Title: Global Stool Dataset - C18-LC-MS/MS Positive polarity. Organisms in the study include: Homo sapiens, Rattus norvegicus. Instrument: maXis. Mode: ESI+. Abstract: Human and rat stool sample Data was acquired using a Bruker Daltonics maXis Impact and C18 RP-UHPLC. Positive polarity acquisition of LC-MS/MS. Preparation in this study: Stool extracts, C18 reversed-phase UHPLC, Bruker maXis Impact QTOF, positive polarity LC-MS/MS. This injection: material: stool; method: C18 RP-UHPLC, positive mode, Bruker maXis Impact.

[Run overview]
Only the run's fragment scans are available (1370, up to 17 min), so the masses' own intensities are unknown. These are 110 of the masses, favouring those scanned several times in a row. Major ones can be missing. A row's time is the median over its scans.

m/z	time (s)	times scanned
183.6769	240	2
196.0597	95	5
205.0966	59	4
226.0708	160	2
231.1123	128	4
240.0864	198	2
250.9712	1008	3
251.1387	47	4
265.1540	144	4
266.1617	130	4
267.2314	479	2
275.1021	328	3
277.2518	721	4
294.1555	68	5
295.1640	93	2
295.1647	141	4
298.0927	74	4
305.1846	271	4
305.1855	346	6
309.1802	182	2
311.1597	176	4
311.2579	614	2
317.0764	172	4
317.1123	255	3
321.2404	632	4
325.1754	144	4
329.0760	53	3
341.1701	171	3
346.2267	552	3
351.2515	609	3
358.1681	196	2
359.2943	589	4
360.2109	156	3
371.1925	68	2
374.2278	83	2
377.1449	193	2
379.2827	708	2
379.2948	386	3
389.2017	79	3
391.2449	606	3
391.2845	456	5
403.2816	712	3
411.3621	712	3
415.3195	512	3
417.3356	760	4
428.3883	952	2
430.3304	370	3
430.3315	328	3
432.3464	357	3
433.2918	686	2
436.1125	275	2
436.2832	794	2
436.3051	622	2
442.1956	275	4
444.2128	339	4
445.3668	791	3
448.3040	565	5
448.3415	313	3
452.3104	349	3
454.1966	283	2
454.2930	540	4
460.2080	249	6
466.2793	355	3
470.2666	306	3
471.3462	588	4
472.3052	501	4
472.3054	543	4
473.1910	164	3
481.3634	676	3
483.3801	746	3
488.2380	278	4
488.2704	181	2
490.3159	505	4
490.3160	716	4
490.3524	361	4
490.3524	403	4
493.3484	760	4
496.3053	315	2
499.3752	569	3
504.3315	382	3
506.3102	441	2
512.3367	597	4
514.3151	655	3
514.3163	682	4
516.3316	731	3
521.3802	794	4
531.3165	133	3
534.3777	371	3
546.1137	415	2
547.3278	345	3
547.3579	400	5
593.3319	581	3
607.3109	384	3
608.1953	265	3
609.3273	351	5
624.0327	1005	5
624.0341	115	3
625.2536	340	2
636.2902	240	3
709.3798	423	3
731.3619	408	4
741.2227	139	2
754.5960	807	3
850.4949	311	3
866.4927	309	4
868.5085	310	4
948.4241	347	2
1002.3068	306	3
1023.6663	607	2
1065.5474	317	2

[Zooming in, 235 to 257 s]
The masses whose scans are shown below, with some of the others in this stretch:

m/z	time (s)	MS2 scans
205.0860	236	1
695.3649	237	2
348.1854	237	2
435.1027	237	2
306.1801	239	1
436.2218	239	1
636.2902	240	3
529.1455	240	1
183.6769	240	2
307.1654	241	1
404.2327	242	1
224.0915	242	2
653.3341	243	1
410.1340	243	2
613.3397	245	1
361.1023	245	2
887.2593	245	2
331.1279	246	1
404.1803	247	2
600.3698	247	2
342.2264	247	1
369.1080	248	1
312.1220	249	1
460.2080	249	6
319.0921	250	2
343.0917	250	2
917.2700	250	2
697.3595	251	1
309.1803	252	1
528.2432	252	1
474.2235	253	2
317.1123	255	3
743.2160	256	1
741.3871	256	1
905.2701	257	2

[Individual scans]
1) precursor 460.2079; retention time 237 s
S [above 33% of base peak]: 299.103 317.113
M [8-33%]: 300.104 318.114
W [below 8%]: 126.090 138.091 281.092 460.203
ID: Tentative composition C23H30N3O7+. Confidence 0.73.
Peaks: 460.203 = C23H30N3O7+ (precursor) | 317.113 = C16H17N2O5+ | 299.103 = C16H15N2O4+ | 281.092 = C16H13N2O3+ | 126.090 = C7H12NO+

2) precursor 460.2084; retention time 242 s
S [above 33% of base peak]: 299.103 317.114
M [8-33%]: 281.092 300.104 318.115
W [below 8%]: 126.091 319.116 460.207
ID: Tentative composition C23H30N3O7+. Confidence 0.73.
Peaks: 460.207 = C23H30N3O7+ (precursor) | 317.114 = C16H17N2O5+ | 299.103 = C16H15N2O4+ | 281.092 = C16H13N2O3+ | 126.091 = C7H12NO+

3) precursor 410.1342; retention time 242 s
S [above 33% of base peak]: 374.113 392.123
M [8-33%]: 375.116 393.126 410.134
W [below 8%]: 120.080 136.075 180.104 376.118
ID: Tentative composition C21H20N3O6+. Confidence 0.60.
Peaks: 410.134 = C21H20N3O6+ (precursor) | 392.123 = C21H18N3O5+ (loss of H2O) | 374.113 = C21H16N3O4+ (loss of 2 H2O) | 120.080 = C8H10N+

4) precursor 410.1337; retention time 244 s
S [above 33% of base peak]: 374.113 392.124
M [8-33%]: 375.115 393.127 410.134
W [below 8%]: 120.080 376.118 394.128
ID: Tentative composition C21H20N3O6+. Confidence 0.60.
Peaks: 410.134 = C21H20N3O6+ (precursor) | 392.124 = C21H18N3O5+ (loss of H2O) | 374.113 = C21H16N3O4+ (loss of 2 H2O) | 120.080 = C8H10N+

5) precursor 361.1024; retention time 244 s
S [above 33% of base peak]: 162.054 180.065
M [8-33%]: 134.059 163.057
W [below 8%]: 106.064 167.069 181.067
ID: Likely formula C17H16N2O7 ([M+H]+, ion C17H17N2O7+). Confidence 0.90.
Peaks: 180.065 = C9H10NO3+ | 162.054 = C9H8NO2+ | 134.059 = C8H8NO+

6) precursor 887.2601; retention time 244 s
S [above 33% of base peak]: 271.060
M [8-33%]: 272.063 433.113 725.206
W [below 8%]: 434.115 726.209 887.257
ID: Likely formula C42H47O21 ([M]+, ion C42H47O21+). Confidence 0.92.
Ranked candidates for C42H47O21 [M]+: 0.46 Pelargonidin 3-(4'''-p-coumarylrutinoside)-5-glucoside, CC1OC(OCC2OC(Oc3cc4c(OC5OC(CO)C(O)C(O)C5O)cc(O)cc4[o+]c3-c3ccc(O)cc3)C(O)C(O)C2O)C(O)C(O)C1OC(=O)C=Cc1ccc(O)cc1 | 0.54 something else
Peaks: 887.257 = C42H47O21+ (precursor) | 725.206 = C36H37O16+ | 433.113 = C21H21O10+ | 271.060 = C15H11O5+

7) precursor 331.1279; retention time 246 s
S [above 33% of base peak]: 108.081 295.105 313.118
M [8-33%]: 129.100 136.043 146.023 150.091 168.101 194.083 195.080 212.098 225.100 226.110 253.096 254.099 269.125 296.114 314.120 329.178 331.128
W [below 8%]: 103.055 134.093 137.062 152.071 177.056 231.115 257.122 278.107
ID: Likely formula C17H18N2O5 ([M+H]+, ion C17H19N2O5+). Confidence 0.89.
Peaks: 331.128 = C17H19N2O5+ (precursor) | 313.118 = C17H17N2O4+ (loss of H2O) | 295.105 = C17H15N2O3+ (loss of 2 H2O) | 253.096 = C15H13N2O2+ (loss of C2H6O3) | 195.080 = C14H11O+ | 194.083 = C13H10N2+• | 168.101 = C9H14NO2+ | 152.071 = C8H10NO2+ | 150.091 = C9H12NO+ | 108.081 = C7H10N+ | 103.055 = C8H7+

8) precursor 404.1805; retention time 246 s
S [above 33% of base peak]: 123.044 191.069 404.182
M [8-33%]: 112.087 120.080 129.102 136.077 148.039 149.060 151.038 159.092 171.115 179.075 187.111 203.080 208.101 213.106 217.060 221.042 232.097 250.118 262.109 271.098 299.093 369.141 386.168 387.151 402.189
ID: Tentative composition C20H26N3O6+. Confidence 0.58.
Peaks: 404.182 = C20H26N3O6+ (precursor) | 386.168 = C20H24N3O5+ (loss of H2O) | 369.141 = C20H21N2O5+ (loss of H2O + NH3) | 271.098 = C19H13NO+• | 262.109 = C17H14N2O+• | 250.118 = C12H16N3O3+ | 232.097 = C13H14NO3+ | 221.042 = C9H7N3O4+• | 217.060 = C11H9N2O3+ | 191.069 = C11H11O3+ | 187.111 = C13H15O+ | 159.092 = C10H11N2+ | 151.038 = C8H7O3+ | 148.039 = C8H6NO2+ | 129.102 = C6H13N2O+ | 123.044 = C7H7O2+ | 120.080 = C8H10N+ | 112.087 = C5H10N3+

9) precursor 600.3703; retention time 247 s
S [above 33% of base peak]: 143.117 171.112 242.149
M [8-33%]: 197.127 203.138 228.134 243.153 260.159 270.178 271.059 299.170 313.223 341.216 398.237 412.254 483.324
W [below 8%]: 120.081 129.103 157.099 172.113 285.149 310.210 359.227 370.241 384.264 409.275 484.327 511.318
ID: Likely formula C27H49N7O8 ([M+H]+, ion C27H50N7O8+). Confidence 0.90.
Peaks: 412.254 = C19H34N5O5+ | 409.275 = C16H37N6O6+ | 398.237 = C18H32N5O5+ | 359.227 = C16H31N4O5+ | 313.223 = C15H29N4O3+ | 285.149 = C18H21O3+ | 271.059 = C15H11O5+ | 242.149 = C11H20N3O3+ | 228.134 = C10H18N3O3+ | 203.138 = C9H19N2O3+ | 171.112 = C8H15N2O2+ | 143.117 = C7H15N2O+ | 120.081 = C8H10N+

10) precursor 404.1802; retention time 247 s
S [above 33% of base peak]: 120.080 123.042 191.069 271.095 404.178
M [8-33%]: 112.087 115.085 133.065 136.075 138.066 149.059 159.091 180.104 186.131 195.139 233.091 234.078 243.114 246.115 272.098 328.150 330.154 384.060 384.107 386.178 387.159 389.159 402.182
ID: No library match. No formula scored well. Small ions: 159.091 C10H11N2+, 120.080 C8H10N+.

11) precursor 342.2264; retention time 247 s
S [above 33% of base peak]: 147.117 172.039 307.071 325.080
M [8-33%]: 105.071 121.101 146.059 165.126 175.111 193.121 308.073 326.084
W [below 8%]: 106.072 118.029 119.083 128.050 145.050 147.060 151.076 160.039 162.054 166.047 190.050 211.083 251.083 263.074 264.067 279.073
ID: Tentative composition C18H32NO5+. Much of the strong signal is not assigned to this ion.

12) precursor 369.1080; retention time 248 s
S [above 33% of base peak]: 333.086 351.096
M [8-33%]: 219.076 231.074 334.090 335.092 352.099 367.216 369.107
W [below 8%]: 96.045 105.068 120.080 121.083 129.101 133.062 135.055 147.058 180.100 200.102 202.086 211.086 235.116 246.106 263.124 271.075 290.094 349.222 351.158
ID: Tentatively CCc1cc(-c2n[nH]c(C(=O)O)c2-c2ccc3c(c2)OCO3)c(O)cc1O (C19H16N2O6, [M+H]+). Confidence 0.68.
Ranked candidates for C19H16N2O6 [M+H]+: 0.68 CCc1cc(-c2n[nH]c(C(=O)O)c2-c2ccc3c(c2)OCO3)c(O)cc1O | 0.32 something else
Peaks: 369.107 = C19H17N2O6+ (precursor) | 351.096 = C19H15N2O5+ (loss of H2O) | 333.086 = C19H13N2O4+ (loss of 2 H2O) | 231.074 = C12H11N2O3+ | 219.076 = C11H11N2O3+ | 211.086 = C13H11N2O+ | 202.086 = C12H12NO2+ | 135.055 = C7H7N2O+ | 120.080 = C8H10N+ | 96.045 = C5H6NO+

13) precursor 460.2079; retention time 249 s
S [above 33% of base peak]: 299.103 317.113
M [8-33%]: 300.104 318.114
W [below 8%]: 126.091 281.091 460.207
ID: Tentative composition C23H30N3O7+. Confidence 0.73.
Peaks: 460.207 = C23H30N3O7+ (precursor) | 317.113 = C16H17N2O5+ | 299.103 = C16H15N2O4+ | 281.091 = C16H13N2O3+ | 126.091 = C7H12NO+

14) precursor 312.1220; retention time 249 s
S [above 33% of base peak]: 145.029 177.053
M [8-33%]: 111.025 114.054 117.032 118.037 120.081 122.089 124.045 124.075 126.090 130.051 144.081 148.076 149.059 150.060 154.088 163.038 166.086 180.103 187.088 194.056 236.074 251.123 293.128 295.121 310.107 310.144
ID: Composition C18H18NO4+; not identified further. Confidence 0.97.
Peaks: 295.121 = C18H17NO3+• | 194.056 = C10H10O4+• | 177.053 = C10H9O3+ | 166.086 = C9H12NO2+ | 163.038 = C9H7O3+ | 149.059 = C9H9O2+ | 148.076 = C9H10NO+ | 145.029 = C9H5O2+ | 124.075 = C7H10NO+ | 120.081 = C8H10N+ | 117.032 = C8H5O+ | 114.054 = C5H8NO2+

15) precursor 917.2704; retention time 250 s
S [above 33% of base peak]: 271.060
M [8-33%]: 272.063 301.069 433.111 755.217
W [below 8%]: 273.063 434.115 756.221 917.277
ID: Likely formula C43H49O22 ([M]+, ion C43H49O22+). Confidence 0.86. Likely class: Flavonoids.
Ranked candidates for C43H49O22 [M]+: 0.27 Pelargonidin 3-(4'''-feruloylrutinoside)-5-glucoside, COc1cc(C=CC(=O)OC2C(C)OC(OCC3OC(Oc4cc5c(OC6OC(CO)C(O)C(O)C6O)cc(O)cc5[o+]c4-c4ccc(O)cc4)C(O)C(O)C3O)C(O)C2O)ccc1O | 0.73 something else
Peaks: 917.277 = C43H49O22+ (precursor) | 755.217 = C37H39O17+ | 433.111 = C21H21O10+ | 301.069 = C16H13O6+ | 271.060 = C15H11O5+

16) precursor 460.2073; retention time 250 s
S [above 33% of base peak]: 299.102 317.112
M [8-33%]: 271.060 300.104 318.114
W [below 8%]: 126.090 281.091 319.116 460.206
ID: Tentative composition C23H30N3O7+. Confidence 0.73.
Peaks: 460.206 = C23H30N3O7+ (precursor) | 317.112 = C16H17N2O5+ | 299.102 = C16H15N2O4+ | 281.091 = C16H13N2O3+ | 271.060 = C15H11O5+

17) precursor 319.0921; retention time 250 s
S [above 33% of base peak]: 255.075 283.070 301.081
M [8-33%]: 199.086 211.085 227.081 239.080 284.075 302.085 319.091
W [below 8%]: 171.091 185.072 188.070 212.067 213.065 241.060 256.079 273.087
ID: Composition C15H15N2O6+; not identified further. Confidence 1.00.
Peaks: 319.091 = C15H15N2O6+ (precursor) | 301.081 = C15H13N2O5+ (loss of H2O) | 283.070 = C15H11N2O4+ (loss of 2 H2O) | 273.087 = C14H13N2O4+ (loss of CH2O2) | 255.075 = C14H11N2O3+ (loss of CH2O2 + H2O) | 241.060 = C13H9N2O3+ (loss of C2H6O3) | 239.080 = C14H11N2O2+ (loss of CH4O4) | 227.081 = C13H11N2O2+ (loss of C2H4O4) | 213.065 = C12H9N2O2+ | 211.085 = C13H11N2O+ | 199.086 = C12H11N2O+ | 171.091 = C11H11N2+

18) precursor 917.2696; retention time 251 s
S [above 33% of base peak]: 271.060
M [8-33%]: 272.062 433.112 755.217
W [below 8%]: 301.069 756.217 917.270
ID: Likely formula C43H49O22 ([M]+, ion C43H49O22+). Confidence 0.86. Likely class: Flavonoids.
Ranked candidates for C43H49O22 [M]+: 0.27 Pelargonidin 3-(4'''-feruloylrutinoside)-5-glucoside, COc1cc(C=CC(=O)OC2C(C)OC(OCC3OC(Oc4cc5c(OC6OC(CO)C(O)C(O)C6O)cc(O)cc5[o+]c4-c4ccc(O)cc4)C(O)C(O)C3O)C(O)C2O)ccc1O | 0.73 something else
Peaks: 917.270 = C43H49O22+ (precursor) | 755.217 = C37H39O17+ | 433.112 = C21H21O10+ | 301.069 = C16H13O6+ | 271.060 = C15H11O5+

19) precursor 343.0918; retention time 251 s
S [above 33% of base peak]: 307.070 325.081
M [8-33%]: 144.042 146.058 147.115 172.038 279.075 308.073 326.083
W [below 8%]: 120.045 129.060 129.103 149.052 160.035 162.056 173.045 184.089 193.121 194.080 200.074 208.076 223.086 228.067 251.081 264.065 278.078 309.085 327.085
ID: Likely formula C17H14N2O6 ([M+H]+, ion C17H15N2O6+). Confidence 0.88.
Peaks: 325.081 = C17H13N2O5+ (loss of H2O) | 307.070 = C17H11N2O4+ (loss of 2 H2O) | 279.075 = C16H11N2O3+ (loss of CH2O2 + H2O) | 264.065 = C16H10NO3+ (loss of CH5NO3) | 251.081 = C15H11N2O2+ (loss of C2H4O4) | 223.086 = C14H11N2O+ | 208.076 = C14H10NO+ | 172.038 = C10H6NO2+ | 120.045 = C7H6NO+

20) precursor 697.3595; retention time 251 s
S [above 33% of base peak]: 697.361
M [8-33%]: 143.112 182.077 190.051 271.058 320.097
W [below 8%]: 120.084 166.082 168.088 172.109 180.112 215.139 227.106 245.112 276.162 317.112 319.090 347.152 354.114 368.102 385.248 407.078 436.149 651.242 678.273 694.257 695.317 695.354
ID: Tentative composition C30H58NaO16+. Another ion of the same compound would help confirm this.

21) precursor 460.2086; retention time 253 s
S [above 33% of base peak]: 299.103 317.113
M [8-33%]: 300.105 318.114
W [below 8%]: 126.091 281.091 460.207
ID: Tentative composition C23H30N3O7+. Confidence 0.73.
Peaks: 460.207 = C23H30N3O7+ (precursor) | 317.113 = C16H17N2O5+ | 299.103 = C16H15N2O4+ | 281.091 = C16H13N2O3+ | 126.091 = C7H12NO+

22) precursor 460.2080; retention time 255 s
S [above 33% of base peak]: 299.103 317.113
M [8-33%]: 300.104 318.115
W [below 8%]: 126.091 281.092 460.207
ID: Tentative composition C23H30N3O7+. Confidence 0.73.
Peaks: 460.207 = C23H30N3O7+ (precursor) | 317.113 = C16H17N2O5+ | 299.103 = C16H15N2O4+ | 281.092 = C16H13N2O3+ | 126.091 = C7H12NO+

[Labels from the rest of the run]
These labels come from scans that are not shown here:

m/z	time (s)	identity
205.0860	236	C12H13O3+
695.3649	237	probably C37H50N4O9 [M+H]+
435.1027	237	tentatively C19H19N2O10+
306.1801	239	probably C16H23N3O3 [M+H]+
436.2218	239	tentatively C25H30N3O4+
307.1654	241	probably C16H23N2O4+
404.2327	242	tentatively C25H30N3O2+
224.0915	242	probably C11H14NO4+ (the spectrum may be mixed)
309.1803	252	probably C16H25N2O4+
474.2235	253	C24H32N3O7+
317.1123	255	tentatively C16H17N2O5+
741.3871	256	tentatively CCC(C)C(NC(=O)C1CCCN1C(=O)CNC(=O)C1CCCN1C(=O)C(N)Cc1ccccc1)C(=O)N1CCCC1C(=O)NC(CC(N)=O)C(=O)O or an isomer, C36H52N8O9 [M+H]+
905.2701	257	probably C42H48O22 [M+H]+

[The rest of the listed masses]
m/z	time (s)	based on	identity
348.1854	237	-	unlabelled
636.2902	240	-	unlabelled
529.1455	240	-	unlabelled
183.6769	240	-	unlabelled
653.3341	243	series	likely an ethoxylated polymer, in a series 44.026 Da apart in neutral mass
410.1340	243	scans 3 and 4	tentatively C21H20N3O6+
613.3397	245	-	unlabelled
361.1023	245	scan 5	probably C17H16N2O7 [M+H]+
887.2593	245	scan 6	probably C42H47O21 [M]+
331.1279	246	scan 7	probably C17H18N2O5 [M+H]+
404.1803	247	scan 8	tentatively C20H26N3O6+
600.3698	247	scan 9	probably C27H49N7O8 [M+H]+
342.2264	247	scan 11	tentatively C18H32NO5+ (the spectrum may be mixed)
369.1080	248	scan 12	tentatively CCc1cc(-c2n[nH]c(C(=O)O)c2-c2ccc3c(c2)OCO3)c(O)cc1O, C19H16N2O6 [M+H]+
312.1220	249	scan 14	C18H18NO4+
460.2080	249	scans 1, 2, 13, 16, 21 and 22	tentatively C23H30N3O7+
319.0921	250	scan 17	C15H15N2O6+
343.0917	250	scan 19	probably C17H14N2O6 [M+H]+
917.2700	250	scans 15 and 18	probably C43H49O22 [M]+
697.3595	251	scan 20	tentatively C30H58NaO16+, in a PEG-type series, so probably a contaminant
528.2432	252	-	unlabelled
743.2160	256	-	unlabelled